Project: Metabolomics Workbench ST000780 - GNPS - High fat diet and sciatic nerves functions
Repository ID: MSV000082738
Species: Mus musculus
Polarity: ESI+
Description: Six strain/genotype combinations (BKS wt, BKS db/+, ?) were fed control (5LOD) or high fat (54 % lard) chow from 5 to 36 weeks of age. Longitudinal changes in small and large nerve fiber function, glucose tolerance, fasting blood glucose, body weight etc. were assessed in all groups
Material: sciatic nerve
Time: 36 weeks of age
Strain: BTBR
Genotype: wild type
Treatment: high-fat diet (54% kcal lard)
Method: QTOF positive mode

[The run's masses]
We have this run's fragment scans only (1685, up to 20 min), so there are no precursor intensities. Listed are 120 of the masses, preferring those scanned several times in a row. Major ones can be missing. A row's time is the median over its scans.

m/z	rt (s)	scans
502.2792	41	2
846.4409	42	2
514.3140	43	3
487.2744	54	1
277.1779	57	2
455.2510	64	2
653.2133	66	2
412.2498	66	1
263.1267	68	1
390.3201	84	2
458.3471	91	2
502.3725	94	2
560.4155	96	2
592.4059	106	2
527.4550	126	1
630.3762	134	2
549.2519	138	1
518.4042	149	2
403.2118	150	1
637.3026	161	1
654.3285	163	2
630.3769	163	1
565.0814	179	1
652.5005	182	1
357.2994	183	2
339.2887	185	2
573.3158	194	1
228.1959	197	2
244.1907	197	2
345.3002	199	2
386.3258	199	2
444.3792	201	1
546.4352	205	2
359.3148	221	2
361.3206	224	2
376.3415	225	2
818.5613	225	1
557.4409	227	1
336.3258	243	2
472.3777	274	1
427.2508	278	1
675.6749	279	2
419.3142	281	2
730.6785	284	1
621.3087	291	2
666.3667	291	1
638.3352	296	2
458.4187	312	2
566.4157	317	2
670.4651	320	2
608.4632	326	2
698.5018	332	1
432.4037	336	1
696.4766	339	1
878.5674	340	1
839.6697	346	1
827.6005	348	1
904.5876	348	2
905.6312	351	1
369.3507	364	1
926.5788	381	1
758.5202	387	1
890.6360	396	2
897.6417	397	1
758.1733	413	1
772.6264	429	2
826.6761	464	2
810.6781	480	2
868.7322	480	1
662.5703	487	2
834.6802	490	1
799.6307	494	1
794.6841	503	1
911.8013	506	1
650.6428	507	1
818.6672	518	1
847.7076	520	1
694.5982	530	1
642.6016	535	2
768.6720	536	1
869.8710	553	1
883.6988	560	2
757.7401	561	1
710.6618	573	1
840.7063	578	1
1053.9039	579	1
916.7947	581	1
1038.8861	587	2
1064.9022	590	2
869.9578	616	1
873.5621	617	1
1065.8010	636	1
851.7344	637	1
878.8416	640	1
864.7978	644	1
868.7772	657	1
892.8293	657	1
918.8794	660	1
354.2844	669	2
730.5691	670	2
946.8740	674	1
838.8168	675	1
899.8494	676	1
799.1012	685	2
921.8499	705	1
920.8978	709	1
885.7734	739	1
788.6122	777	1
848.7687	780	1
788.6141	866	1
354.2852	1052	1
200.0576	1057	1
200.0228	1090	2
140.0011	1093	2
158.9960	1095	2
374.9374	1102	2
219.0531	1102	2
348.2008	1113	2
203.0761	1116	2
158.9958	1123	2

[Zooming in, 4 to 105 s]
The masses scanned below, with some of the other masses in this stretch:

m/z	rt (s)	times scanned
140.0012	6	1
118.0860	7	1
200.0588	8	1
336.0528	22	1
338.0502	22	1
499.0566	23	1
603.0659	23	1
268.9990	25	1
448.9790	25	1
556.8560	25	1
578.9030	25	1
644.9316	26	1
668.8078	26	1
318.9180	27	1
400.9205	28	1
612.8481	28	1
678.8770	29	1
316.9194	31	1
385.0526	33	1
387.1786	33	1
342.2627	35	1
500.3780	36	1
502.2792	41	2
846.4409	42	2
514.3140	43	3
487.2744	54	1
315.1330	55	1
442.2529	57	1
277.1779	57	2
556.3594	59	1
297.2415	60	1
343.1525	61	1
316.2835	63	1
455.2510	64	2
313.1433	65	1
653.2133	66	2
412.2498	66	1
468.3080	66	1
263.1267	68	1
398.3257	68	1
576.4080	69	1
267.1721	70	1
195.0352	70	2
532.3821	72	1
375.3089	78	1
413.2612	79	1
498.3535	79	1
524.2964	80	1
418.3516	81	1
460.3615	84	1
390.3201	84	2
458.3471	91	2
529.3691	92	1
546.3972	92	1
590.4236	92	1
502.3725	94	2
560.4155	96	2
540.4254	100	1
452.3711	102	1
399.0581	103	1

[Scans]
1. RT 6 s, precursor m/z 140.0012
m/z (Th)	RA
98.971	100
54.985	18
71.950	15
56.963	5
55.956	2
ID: Likely inorganic or metal-containing ion.

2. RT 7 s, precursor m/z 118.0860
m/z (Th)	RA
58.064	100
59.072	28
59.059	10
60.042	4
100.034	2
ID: Precursor loses C2H4O2 to 58.064. By mass alone: 58.064 C3H8N+. Ranked ion formulas (unconfirmed): C5H12NO2+, score 0.59. If right, neutral C5H11NO2, [M+H]+. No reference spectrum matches.

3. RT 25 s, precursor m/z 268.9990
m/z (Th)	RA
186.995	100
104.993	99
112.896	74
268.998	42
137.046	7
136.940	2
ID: Probably not a sample metabolite as such: salt cluster ion, C6H9O6Na4+.

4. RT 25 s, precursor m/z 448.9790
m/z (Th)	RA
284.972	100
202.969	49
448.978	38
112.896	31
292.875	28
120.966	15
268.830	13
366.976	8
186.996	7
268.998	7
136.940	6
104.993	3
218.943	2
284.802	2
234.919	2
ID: Likely inorganic or metal-containing ion.

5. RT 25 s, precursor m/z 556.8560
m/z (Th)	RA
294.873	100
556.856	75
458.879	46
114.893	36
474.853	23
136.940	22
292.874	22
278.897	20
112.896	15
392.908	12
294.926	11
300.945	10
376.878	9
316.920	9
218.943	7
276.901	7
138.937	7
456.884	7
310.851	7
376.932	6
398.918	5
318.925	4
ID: Likely inorganic or metal-containing ion.

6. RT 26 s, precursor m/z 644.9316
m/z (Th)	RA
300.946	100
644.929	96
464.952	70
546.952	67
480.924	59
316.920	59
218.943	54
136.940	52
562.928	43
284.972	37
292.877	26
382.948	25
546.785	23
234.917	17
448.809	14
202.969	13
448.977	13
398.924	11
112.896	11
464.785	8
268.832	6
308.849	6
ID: Likely inorganic or metal-containing ion.

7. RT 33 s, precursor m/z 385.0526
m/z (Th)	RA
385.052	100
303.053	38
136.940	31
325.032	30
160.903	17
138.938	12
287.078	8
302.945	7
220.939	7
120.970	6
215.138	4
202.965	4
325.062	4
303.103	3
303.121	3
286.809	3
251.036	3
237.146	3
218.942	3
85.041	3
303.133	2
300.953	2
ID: Precursor loses C2H4O2 to 325.032, H3PO4 to 287.078. No confident formula. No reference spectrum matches.

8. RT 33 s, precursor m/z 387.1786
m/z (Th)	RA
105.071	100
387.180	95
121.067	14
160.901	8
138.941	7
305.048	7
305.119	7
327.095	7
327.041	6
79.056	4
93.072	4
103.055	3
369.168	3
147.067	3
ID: The ion is C22H27O6+. This scan alone may not settle the call.

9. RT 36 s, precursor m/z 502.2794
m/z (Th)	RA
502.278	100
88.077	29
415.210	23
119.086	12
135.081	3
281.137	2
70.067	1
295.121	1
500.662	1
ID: By mass alone: 135.081 C9H11O+, 119.086 C9H11+. No confident formula. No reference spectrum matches.

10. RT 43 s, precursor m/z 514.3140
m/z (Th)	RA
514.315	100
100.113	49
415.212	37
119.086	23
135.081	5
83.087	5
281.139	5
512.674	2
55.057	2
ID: By mass alone: 135.081 C9H11O+, 119.086 C9H11+. No confident formula. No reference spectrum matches.

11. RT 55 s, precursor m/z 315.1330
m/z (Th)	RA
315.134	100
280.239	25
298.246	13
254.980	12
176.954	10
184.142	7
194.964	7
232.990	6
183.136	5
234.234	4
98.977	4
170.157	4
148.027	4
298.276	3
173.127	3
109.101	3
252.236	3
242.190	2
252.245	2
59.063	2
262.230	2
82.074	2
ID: By mass alone: 109.101 C8H13+. No confident formula. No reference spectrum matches.

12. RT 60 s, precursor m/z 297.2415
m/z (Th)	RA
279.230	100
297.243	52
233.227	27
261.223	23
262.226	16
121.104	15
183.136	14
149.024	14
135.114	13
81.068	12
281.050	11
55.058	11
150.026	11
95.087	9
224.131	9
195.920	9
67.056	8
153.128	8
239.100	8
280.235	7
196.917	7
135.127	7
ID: The ion is C18H33O3+.
Peaks: 297.243 = precursor | 279.230 = C18H31O2+ (H2O lost) | 261.223 = C18H29O+ (2 H2O lost) | 233.227 = C17H29+ (CH2O2 + H2O lost) | 153.128 = C10H17O+

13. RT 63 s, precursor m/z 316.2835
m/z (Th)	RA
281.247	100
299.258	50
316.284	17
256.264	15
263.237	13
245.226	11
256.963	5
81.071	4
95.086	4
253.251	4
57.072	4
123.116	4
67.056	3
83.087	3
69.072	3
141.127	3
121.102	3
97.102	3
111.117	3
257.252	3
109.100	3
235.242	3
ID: C18H38NO3+; most likely C18H34O3 as [M+NH4]+. No structure assigned. Class: Fatty Acyls.
Peaks: 316.284 = precursor | 299.258 = C18H35O3+ (NH3 lost) | 281.247 = C18H33O2+ (H2O + NH3 lost) | 263.237 = C18H31O+ (2 H2O + NH3 lost) | 256.264 = C16H34NO+ (C2H4O2 lost) | 245.226 = C18H29+
Candidates for C18H34O3 [M+NH4]+, with the chance of each: 10-Oxooctadecanoic acid, CCCCCCCCC(=O)CCCCCCCCC(=O)O: 19% | FA 18:1+1O, CCCCCCCCC1OC1CCCCCCCC(=O)O: 13% | 9-Oxooctadecanoic acid, CCCCCCCCCC(=O)CCCCCCCC(=O)O: 10% | 8-oxo-octadecanoic acid, CCCCCCCCCCC(=O)CCCCCCC(=O)O: 3% | 12-Oxooctadecanoic acid, CCCCCCC(=O)CCCCCCCCCCC(=O)O: 3% | none of these: 52%

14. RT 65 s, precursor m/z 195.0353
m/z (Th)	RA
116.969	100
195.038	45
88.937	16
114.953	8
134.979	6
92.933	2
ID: Likely inorganic or metal-containing ion.

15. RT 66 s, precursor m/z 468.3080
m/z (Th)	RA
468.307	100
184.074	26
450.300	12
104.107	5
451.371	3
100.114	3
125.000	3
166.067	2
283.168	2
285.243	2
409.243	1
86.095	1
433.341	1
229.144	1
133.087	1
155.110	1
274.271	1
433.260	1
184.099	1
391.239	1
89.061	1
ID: LPC 14:0, C22H46NO7P, [M+H]+; lysophosphatidylcholine by its class-specific fragments.
Peaks: 468.307 = precursor | 450.300 = C22H45NO6P+ (H2O lost) | 285.243 = C17H33O3+ | 283.168 = C12H28O5P+ | 184.074 = C5H15NO4P+ | 125.000 = C2H6O4P+ | 104.107 = C5H14NO+ | 86.095 = C5H12N+

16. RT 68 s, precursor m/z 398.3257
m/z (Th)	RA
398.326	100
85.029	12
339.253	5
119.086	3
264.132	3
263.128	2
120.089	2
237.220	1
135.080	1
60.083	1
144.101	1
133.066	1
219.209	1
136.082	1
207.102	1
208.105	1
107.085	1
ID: Lipid: CAR 16:1 (C23H43NO4, [M+H]+).
Peaks: 398.326 = precursor | 339.253 = C20H35O4+ (C3H9N lost) | 237.220 = C16H29O+ | 207.102 = C12H15O3+ | 135.080 = C9H11O+ | 119.086 = C9H11+ | 107.085 = C8H11+ | 85.029 = C4H5O2+

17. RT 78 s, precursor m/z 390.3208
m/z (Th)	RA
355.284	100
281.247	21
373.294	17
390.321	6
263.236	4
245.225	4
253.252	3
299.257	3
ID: C21H44NO5+; most likely C21H40O5 as [M+NH4]+. No structure assigned. Class: Glycerolipids.
Peaks: 390.321 = precursor | 373.294 = C21H41O5+ (NH3 lost) | 355.284 = C21H39O4+ (H2O + NH3 lost) | 281.247 = C18H33O2+ | 263.236 = C18H31O+

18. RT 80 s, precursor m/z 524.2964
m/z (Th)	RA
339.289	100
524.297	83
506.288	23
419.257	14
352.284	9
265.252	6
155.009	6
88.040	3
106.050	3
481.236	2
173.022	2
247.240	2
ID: Lipid LPS 18:1 (C24H46NO9P, [M+H]+), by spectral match.
Peaks: 524.297 = precursor | 506.288 = C24H45NO8P+ (H2O lost) | 419.257 = C21H40O6P+ | 352.284 = C21H38NO3+ | 339.289 = C21H39O3+ | 265.252 = C18H33O+ | 106.050 = C3H8NO3+ | 88.040 = C3H6NO2+

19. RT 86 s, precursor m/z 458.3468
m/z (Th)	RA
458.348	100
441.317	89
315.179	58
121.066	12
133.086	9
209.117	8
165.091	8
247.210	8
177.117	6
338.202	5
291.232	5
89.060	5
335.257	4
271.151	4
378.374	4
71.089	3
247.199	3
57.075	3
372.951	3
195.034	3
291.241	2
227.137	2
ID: Ion formula probably C25H48NO6+. This ion alone may not settle the call.

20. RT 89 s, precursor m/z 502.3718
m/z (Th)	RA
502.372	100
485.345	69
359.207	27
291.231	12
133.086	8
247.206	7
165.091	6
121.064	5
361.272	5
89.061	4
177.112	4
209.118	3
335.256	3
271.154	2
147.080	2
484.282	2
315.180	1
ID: C27H52NO7+; most likely C27H48O7 as [M+NH4]+. No structure assigned. Class: Benzene and substituted derivatives.
Peaks: 502.372 = precursor | 485.345 = C27H49O7+ (NH3 lost) | 359.207 = C18H31O7+ | 247.206 = C17H27O+ | 209.118 = C12H17O3+ | 165.091 = C10H13O2+ | 121.064 = C8H9O+
Candidates for C27H48O7 [M+NH4]+, with the chance of each: CCCCCCC(C)(C)c1ccc(OCCOCCOCCOCCOCCOCCO)cc1: 13% | CCCCCCCCCc1ccc(OCCOCCOCCOCCOCCOCCO)cc1: 12% | none of these: 75%

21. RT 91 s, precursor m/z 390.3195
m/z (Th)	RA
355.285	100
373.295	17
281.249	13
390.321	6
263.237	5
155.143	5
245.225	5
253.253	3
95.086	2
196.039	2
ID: C21H44NO5+; most likely C21H40O5 as [M+NH4]+. No structure assigned.
Peaks: 390.321 = precursor | 373.295 = C21H41O5+ (NH3 lost) | 355.285 = C21H39O4+ (H2O + NH3 lost) | 281.249 = C18H33O2+ | 263.237 = C18H31O+ | 245.225 = C18H29+ | 155.143 = C10H19O+

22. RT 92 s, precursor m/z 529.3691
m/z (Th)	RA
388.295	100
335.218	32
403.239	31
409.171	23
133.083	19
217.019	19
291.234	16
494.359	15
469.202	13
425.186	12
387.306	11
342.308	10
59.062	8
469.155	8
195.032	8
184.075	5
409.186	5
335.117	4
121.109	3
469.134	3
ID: Ion formula probably C29H53O8+. This ion alone may not settle the call.

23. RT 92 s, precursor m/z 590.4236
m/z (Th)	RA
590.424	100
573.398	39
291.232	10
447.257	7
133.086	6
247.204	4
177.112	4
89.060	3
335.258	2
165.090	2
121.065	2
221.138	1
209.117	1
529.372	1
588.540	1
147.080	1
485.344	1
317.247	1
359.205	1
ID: C31H60NO9+; most likely C31H56O9 as [M+NH4]+. No structure assigned. Class: Phenol ethers.
Peaks: 590.424 = precursor | 573.398 = C31H57O9+ (NH3 lost) | 447.257 = C22H39O9+ | 291.232 = C19H31O2+ | 247.204 = C17H27O+ | 165.090 = C10H13O2+ | 121.065 = C8H9O+
Candidates for C31H56O9 [M+NH4]+, with the chance of each: CCCCCCCCCc1ccc(OCCOCCOCCOCCOCCOCCOCCOCCO)cc1: 43% | CCCCCCC(C)(C)c1ccc(OCCOCCOCCOCCOCCOCCOCCOCCO)cc1: 11% | CCCCC(CCCC)c1ccc(OCCOCCOCCOCCOCCOCCOCCOCCO)cc1: 4% | CCC(C)CCC(CC)c1ccc(OCCOCCOCCOCCOCCOCCOCCOCCO)cc1: 4% | none of these: 38%

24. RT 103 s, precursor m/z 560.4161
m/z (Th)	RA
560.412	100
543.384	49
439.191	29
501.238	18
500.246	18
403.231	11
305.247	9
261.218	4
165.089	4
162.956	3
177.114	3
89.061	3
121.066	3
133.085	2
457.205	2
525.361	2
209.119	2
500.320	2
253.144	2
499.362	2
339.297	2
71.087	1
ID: The ion is C30H58NO8+. This scan alone may not settle the call.

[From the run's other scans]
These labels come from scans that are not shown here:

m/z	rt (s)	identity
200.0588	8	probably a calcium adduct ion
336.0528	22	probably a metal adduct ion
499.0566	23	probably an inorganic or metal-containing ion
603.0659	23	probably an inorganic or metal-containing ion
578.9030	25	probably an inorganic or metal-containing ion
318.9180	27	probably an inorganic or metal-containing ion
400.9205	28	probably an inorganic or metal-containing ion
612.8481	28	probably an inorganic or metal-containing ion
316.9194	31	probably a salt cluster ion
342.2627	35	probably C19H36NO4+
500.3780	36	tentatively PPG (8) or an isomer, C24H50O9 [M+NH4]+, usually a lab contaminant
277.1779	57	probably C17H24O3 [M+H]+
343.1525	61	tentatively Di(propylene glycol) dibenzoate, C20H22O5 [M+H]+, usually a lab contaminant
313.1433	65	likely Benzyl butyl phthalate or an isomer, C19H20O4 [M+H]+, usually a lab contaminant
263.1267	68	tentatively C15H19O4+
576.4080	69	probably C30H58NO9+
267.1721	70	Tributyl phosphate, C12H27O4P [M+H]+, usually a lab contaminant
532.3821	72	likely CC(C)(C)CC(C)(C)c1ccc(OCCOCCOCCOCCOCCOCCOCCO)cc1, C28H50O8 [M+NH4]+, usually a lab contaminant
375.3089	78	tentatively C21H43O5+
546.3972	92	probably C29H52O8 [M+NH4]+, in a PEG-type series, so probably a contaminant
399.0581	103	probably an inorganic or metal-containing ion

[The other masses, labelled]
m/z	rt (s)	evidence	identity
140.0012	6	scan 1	probably an inorganic or metal-containing ion
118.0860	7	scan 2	unassigned
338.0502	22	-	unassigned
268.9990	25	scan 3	probably a salt cluster ion
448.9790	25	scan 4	probably an inorganic or metal-containing ion
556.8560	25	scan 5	probably an inorganic or metal-containing ion
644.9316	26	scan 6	probably an inorganic or metal-containing ion
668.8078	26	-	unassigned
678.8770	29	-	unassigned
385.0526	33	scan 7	unassigned
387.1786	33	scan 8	probably C22H27O6+
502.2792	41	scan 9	unassigned
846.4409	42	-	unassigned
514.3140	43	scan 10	unassigned
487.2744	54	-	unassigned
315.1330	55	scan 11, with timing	probably [M+K]+ of the molecule that gives 277.1779 (C17H24O3)
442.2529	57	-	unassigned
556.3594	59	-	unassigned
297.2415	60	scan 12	C18H33O3+
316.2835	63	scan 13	probably C18H34O3 [M+NH4]+
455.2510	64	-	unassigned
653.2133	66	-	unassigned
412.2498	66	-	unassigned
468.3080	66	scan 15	LPC 14:0, C22H46NO7P [M+H]+
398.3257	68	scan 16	CAR 16:1, C23H43NO4 [M+H]+
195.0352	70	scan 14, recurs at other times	probably an inorganic or metal-containing ion (perhaps background, or a peak's tail)
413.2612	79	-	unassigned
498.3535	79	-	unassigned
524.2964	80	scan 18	putatively LPS 18:1, C24H46NO9P [M+H]+
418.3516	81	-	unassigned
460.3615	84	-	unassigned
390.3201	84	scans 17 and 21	probably C21H40O5 [M+NH4]+
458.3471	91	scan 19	tentatively C25H48NO6+, in a PEG-type series, so probably a contaminant
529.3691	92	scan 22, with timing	probably [M+H]+ of the molecule that gives 546.3972 (C29H52O8), in a PEG-type series, so probably a contaminant
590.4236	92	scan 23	probably C31H56O9 [M+NH4]+, in a PEG-type series, so probably a contaminant
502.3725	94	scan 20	probably C27H48O7 [M+NH4]+, in a PEG-type series, so probably a contaminant
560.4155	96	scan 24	probably C30H58NO8+
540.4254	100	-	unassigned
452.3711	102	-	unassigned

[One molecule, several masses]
- At 57 s, 2 masses probably come from one molecule, C17H24O3: 277.1779 [M+H]+ and 315.1330 [M+K]+.
- At 92 s, 2 masses probably come from one molecule, C29H52O8, in a PEG-type series, so probably a contaminant: 546.3972 [M+NH4]+ and 529.3691 [M+H]+.